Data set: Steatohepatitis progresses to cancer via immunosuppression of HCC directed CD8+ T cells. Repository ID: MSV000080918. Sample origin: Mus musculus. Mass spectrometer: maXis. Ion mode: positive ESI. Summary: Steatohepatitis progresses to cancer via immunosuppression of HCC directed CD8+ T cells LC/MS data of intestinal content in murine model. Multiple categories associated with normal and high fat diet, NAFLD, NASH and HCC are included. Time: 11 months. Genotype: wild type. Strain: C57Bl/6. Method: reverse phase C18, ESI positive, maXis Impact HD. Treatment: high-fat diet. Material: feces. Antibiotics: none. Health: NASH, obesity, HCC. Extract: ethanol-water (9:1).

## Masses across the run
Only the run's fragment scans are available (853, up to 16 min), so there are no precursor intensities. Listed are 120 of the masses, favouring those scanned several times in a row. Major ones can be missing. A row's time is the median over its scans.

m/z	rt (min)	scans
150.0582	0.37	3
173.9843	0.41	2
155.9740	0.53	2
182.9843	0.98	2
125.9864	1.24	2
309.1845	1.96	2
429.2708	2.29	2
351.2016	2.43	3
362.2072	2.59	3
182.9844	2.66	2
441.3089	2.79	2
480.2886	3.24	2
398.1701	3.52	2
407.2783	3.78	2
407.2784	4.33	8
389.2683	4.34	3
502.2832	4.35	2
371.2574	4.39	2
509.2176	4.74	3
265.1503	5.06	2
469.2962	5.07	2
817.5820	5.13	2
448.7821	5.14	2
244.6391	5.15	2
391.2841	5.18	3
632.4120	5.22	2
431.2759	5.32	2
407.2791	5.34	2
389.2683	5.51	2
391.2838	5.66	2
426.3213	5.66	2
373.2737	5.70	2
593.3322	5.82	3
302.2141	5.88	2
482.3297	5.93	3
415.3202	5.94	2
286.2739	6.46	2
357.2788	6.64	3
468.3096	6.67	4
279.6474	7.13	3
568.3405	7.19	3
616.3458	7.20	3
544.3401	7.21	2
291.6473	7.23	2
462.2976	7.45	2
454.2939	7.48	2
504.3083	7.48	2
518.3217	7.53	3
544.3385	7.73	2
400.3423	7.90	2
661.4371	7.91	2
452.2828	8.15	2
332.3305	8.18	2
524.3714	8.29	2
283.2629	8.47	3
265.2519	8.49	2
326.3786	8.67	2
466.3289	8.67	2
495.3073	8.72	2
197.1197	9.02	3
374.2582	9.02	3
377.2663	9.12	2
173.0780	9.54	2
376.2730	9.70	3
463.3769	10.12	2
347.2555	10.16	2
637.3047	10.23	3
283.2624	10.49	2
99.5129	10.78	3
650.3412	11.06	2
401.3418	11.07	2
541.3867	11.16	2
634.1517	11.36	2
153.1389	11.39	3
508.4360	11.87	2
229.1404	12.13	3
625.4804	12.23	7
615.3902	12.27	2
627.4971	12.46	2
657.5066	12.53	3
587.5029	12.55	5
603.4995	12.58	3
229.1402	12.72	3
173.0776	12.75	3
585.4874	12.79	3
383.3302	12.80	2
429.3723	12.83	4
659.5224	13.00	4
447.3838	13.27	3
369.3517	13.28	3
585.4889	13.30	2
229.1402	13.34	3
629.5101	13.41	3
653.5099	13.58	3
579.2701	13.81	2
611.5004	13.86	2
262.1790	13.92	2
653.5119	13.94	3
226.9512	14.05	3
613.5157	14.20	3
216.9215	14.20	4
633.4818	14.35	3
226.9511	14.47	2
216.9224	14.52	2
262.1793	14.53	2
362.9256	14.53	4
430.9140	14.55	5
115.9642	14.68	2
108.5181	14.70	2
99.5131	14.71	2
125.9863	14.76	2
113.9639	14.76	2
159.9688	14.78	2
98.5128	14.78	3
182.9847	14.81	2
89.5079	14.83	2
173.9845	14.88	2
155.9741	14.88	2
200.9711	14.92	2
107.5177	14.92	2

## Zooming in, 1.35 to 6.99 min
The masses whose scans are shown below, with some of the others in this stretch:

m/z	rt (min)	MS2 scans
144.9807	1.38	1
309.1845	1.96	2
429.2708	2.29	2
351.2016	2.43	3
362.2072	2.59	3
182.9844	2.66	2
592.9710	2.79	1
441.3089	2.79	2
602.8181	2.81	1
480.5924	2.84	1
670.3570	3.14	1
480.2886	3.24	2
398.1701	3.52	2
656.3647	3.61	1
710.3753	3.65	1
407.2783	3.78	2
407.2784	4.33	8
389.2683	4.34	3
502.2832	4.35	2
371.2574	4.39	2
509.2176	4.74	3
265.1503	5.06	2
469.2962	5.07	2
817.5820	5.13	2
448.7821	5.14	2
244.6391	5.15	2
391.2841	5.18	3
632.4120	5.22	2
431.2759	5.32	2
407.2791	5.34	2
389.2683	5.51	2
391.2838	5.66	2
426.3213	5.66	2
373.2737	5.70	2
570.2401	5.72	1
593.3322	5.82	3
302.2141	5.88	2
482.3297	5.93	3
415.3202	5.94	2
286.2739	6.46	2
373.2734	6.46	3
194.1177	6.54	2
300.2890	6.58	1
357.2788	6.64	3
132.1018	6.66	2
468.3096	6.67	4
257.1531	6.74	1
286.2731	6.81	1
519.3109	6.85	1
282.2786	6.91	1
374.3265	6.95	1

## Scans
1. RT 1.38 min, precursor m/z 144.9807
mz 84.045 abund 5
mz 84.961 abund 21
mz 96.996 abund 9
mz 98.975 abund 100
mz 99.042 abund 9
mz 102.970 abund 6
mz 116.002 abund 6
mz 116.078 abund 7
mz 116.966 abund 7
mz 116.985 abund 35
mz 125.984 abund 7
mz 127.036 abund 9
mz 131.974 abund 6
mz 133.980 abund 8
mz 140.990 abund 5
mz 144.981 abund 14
Likely inorganic or metal-containing ion. Confidence 0.80.

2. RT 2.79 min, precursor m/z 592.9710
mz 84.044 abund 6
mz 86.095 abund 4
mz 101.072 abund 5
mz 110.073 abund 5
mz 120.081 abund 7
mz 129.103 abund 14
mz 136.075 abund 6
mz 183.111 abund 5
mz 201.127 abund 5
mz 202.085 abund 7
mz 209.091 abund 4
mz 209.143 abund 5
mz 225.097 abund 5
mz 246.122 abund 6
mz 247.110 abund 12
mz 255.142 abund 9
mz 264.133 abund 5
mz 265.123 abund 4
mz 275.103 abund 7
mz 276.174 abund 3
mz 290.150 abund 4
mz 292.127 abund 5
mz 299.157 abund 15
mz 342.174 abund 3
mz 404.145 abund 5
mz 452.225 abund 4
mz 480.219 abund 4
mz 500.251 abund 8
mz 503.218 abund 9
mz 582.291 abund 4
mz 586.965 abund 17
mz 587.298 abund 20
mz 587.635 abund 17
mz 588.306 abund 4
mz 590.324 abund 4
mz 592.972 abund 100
Small ions: 129.103 C6H13N2O+, 120.081 C8H10N+, 101.072 C4H9N2O+, 84.044 C4H6NO+.

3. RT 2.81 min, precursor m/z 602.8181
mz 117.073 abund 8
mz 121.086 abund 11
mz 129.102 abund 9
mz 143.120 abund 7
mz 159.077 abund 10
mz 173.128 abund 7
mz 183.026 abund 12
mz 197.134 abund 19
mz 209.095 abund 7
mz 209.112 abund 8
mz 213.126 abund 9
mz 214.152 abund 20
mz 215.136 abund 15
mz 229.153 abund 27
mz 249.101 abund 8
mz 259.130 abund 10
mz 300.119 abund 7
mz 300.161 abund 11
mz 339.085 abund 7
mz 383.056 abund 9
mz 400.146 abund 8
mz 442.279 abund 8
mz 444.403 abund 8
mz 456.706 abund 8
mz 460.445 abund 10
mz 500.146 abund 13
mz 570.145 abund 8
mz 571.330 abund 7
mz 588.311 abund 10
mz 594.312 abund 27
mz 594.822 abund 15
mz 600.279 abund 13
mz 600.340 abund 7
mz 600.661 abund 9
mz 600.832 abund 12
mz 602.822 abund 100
Small ions: 159.077 C6H11N2O3+, 121.086 C5H13O3+.

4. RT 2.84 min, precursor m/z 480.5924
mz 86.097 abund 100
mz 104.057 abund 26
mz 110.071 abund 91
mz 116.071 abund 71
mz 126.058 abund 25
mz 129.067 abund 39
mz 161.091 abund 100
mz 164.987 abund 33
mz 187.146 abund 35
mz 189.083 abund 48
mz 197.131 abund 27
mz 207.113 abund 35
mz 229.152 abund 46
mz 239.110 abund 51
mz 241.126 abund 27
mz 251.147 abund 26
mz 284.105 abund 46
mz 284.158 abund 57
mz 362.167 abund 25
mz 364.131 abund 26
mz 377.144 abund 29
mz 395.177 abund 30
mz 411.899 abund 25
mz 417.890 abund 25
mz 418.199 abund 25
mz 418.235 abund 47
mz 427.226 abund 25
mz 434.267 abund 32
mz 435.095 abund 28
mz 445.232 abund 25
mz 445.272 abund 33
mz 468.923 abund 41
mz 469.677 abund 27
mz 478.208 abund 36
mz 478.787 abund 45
Small ions: 116.071 C5H10NO2+, 110.071 C5H8N3+, 86.097 C5H12N+.

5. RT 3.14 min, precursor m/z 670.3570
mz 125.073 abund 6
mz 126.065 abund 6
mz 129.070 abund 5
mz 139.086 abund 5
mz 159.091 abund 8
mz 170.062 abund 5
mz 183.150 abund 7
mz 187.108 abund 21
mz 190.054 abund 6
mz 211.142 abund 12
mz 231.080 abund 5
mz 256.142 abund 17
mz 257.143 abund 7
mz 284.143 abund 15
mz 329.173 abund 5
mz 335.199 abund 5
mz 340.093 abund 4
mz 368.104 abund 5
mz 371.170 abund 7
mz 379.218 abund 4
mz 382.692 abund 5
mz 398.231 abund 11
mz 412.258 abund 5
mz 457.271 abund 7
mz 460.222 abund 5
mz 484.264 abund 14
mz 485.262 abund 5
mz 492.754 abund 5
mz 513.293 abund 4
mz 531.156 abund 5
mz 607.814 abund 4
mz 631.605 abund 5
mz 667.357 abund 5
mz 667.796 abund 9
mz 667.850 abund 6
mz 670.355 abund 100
Small ions: 159.091 C10H11N2+, 129.070 C10H9+.

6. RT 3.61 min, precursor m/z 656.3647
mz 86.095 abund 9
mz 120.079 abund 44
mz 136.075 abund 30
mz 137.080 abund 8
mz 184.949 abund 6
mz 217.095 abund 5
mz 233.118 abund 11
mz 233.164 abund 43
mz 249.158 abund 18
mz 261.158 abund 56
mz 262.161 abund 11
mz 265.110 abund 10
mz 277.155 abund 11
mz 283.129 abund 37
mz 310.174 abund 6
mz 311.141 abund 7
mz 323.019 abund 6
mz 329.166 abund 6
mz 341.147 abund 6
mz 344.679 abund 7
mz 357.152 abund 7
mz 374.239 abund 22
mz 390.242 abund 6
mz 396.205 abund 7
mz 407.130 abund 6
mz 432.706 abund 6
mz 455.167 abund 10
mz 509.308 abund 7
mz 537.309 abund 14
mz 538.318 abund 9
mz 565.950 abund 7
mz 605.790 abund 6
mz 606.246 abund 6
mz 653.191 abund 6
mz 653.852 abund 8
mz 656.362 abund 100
Tentative composition C34H50N5O8+. Confidence 0.80.
Ranked candidates for C34H49N5O8 [M+H]+: 0.06 CC(C)CC(N)C(=O)NC(Cc1ccccc1)C(=O)NC(CC(C)C)C(=O)NC(C(=O)NC(Cc1ccc(O)cc1)C(=O)O)C(C)O (in silico) | 0.04 CCC(C)C(NC(=O)C(CCCCN)NC(=O)c1cc(O)ccc1O)C(=O)NC(Cc1ccccc1)C(=O)NC(CC(C)C)C(=O)O | 0.90 other
Peak assignments: m/z 656.362 C34H50N5O8+ (precursor) | m/z 537.309 C30H41N4O5+ loss of C4H9NO3 | m/z 509.308 C26H43N3O7+• | m/z 455.167 C23H25N3O7+• | m/z 396.205 C23H28N2O4+• | m/z 390.242 C26H32NO2+ | m/z 374.239 C16H32N5O5+ | m/z 341.147 C14H21N4O6+ | m/z 311.141 C21H17N3+• | m/z 283.129 C13H19N2O5+ | m/z 277.155 C15H21N2O3+ | m/z 233.164 C14H21N2O+ | m/z 233.118 C14H17O3+ | m/z 136.075 C8H10NO+

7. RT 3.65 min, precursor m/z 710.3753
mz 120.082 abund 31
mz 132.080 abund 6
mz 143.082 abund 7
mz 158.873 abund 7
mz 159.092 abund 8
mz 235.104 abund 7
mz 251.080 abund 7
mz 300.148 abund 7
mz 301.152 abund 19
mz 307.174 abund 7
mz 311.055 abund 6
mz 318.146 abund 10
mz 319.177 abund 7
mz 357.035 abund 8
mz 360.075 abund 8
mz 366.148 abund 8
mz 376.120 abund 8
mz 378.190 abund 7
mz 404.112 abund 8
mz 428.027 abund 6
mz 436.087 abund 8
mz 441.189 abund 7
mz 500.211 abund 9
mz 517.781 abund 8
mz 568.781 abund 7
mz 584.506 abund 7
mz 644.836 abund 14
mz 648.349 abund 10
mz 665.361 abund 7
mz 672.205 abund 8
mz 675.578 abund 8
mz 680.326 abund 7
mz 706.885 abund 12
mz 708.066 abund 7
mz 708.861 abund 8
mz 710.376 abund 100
Small ions: 159.092 C10H11N2+, 143.082 C6H11N2O2+, 132.080 C9H10N+.

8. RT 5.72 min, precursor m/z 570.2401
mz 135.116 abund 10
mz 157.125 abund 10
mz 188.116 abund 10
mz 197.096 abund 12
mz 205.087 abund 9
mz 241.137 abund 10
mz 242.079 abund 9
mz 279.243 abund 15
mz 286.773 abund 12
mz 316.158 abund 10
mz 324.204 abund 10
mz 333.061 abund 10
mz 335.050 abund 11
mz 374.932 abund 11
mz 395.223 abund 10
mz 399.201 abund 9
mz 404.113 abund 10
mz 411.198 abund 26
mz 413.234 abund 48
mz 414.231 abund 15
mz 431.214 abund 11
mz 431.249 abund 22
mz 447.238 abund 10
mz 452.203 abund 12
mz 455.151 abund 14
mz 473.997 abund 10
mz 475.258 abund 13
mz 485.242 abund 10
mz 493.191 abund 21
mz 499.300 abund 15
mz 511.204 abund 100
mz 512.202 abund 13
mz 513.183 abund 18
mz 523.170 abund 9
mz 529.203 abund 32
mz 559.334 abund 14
Ranked ion formulas (unconfirmed): C31H35F3N3O2S+, score 0.42.

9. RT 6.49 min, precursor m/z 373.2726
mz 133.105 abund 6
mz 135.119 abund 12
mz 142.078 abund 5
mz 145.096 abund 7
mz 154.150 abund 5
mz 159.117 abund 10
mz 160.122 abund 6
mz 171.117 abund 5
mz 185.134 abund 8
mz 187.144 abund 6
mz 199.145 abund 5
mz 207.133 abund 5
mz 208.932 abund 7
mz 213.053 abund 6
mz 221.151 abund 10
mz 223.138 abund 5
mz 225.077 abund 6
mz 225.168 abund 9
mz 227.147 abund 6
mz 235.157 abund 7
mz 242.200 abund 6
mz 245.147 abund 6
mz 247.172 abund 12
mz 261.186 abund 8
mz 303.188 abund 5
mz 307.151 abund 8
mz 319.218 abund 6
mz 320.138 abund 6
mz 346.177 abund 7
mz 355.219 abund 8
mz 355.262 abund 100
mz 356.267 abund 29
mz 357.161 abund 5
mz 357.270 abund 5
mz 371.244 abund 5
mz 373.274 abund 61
Tentative composition C24H37O3+. Confidence 0.81. Likely class: Steroids and steroid derivatives.
Peak assignments: m/z 373.274 C24H37O3+ (precursor) | m/z 355.262 C24H35O2+ loss of H2O | m/z 261.186 C17H25O2+ loss of C7H12O | m/z 171.117 C13H15+ | m/z 159.117 C12H15+

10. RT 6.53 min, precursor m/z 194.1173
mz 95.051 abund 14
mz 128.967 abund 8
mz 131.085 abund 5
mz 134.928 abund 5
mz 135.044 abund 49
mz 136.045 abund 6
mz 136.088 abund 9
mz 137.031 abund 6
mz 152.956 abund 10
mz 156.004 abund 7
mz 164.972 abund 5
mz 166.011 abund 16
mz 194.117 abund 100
Tentative composition C11H16NO2+.

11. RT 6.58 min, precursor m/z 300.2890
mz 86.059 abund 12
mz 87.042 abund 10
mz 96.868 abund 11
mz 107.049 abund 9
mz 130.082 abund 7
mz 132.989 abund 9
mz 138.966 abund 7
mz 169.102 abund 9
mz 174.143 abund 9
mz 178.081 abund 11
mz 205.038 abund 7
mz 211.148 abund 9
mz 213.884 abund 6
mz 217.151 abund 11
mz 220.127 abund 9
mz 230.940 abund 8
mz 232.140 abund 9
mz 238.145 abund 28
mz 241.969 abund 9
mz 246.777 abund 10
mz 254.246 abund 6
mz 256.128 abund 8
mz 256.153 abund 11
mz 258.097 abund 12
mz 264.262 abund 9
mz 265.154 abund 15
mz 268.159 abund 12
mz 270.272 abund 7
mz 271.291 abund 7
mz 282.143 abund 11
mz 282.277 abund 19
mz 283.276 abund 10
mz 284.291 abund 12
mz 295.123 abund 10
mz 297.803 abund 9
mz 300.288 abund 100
Tentative composition C18H38NO2+. Much of the strong signal is not assigned to this ion.

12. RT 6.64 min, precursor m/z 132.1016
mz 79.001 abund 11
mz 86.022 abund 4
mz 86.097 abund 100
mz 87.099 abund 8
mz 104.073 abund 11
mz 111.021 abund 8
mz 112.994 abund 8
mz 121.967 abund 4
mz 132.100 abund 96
[M+H]+ of C6H13NO2; a weak lead is Leucine, CC(C)CC(N)C(=O)O or something close to it. Confidence 0.59. Likely class: Carboxylic acids and derivatives. This scan alone may not settle the call.
Peak assignments: m/z 132.100 C6H14NO2+ (precursor) | m/z 86.097 C5H12N+ loss of CH2O2

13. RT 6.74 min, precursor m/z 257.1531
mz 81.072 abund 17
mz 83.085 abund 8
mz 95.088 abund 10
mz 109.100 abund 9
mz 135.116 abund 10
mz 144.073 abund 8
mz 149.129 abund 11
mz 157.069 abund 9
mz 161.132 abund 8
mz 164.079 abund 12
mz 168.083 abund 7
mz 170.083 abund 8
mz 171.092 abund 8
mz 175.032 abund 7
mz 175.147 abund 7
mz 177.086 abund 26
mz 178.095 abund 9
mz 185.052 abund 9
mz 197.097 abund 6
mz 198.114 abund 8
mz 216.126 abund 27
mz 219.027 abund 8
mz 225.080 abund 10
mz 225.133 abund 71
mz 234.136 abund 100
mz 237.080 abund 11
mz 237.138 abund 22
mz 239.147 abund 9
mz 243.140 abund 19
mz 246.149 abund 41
Small ions: 161.132 C12H17+, 149.129 C6H17N2O2+, 135.116 C10H15+, 83.085 C6H11+.

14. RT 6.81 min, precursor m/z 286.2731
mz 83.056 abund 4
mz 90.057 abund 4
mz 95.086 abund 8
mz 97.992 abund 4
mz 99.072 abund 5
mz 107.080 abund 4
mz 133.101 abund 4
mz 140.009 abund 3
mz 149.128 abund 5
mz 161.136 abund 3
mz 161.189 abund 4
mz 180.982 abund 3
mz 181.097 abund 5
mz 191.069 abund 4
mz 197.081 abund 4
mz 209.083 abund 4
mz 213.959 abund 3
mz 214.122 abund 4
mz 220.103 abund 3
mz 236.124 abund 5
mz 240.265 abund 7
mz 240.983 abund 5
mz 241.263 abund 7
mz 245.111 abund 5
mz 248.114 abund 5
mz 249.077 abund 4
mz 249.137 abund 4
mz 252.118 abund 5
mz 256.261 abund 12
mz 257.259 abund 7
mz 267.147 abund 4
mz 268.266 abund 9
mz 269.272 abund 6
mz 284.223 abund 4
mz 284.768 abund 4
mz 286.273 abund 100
The ion is C17H36NO2+. This scan alone may not settle the call.

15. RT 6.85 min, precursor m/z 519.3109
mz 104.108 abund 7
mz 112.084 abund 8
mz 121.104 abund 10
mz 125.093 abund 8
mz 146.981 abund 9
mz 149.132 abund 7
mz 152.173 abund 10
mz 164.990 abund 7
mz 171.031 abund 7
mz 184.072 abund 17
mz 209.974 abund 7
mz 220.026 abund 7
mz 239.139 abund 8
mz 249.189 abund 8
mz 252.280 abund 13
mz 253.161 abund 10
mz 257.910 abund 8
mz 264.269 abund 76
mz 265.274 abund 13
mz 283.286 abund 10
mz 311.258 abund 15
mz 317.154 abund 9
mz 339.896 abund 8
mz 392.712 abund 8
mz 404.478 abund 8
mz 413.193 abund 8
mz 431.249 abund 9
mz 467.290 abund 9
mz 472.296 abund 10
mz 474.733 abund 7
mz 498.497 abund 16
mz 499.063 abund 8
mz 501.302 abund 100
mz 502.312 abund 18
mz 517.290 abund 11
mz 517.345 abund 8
Tentative composition C33H43O5+.

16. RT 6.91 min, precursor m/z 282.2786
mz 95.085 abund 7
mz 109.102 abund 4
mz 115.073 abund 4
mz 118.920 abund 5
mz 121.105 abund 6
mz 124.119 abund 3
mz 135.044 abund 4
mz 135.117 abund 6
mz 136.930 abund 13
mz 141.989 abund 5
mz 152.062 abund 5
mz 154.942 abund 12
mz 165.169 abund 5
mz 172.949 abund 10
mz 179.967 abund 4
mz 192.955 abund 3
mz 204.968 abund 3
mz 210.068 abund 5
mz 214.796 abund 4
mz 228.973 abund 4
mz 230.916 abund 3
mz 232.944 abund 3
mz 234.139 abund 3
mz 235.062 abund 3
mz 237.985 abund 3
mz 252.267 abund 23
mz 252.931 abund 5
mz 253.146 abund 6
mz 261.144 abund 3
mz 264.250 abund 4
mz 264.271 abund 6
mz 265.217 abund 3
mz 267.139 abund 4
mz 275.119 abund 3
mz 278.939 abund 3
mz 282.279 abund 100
Tentative composition C18H36NO+.

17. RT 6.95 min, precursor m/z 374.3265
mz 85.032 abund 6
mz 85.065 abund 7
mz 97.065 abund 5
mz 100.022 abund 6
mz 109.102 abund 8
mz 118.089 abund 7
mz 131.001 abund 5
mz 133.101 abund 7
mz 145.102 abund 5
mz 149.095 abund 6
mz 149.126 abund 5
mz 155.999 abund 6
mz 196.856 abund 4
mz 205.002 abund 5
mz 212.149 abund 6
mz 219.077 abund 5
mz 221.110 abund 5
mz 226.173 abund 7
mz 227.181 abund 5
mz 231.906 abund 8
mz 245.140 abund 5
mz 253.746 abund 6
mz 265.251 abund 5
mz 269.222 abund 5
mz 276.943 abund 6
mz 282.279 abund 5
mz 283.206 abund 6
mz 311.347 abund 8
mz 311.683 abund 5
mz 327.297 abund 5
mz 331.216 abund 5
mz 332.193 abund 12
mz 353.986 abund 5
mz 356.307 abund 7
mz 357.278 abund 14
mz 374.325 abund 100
Tentative composition C21H44NO4+. This scan alone may not settle the call.

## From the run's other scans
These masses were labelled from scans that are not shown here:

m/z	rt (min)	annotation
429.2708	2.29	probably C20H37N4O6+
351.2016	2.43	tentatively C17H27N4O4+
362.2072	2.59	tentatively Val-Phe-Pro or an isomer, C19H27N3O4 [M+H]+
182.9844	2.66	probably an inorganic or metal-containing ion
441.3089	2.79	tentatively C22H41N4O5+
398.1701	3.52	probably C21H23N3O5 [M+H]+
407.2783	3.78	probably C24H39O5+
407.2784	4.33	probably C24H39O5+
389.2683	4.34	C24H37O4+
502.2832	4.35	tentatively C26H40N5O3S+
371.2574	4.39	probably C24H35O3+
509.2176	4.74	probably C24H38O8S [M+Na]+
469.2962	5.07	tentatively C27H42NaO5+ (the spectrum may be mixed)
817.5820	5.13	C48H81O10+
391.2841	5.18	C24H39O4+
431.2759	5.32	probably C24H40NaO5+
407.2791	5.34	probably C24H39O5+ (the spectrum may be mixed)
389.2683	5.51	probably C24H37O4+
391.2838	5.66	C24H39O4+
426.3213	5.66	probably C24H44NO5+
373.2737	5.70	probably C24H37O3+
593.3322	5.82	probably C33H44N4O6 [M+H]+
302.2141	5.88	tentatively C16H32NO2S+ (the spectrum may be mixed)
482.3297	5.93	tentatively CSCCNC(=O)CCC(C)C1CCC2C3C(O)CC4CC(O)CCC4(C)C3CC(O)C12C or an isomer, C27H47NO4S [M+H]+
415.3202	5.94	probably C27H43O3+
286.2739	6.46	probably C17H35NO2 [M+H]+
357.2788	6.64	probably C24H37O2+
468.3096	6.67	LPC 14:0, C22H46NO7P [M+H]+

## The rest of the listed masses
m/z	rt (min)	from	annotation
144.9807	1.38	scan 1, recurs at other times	probably an inorganic or metal-containing ion (perhaps background, or a peak's tail)
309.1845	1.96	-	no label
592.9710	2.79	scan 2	no label
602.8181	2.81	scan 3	no label
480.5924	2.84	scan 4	no label
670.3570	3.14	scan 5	no label
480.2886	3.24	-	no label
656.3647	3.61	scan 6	tentatively C34H50N5O8+
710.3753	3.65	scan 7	no label
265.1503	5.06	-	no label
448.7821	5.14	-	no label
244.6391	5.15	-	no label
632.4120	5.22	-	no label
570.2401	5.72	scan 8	no label
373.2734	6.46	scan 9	tentatively C24H37O3+
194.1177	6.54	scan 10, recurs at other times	tentatively C11H16NO2+ (perhaps background, or a peak's tail)
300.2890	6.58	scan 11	tentatively C18H38NO2+ (the spectrum may be mixed)
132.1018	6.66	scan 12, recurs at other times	tentatively Leucine or an isomer, C6H13NO2 [M+H]+ (perhaps background, or a peak's tail)
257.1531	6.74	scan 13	no label
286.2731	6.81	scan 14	probably C17H36NO2+
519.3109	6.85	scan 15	tentatively C33H43O5+
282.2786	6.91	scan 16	tentatively C18H36NO+
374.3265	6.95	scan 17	tentatively C21H44NO4+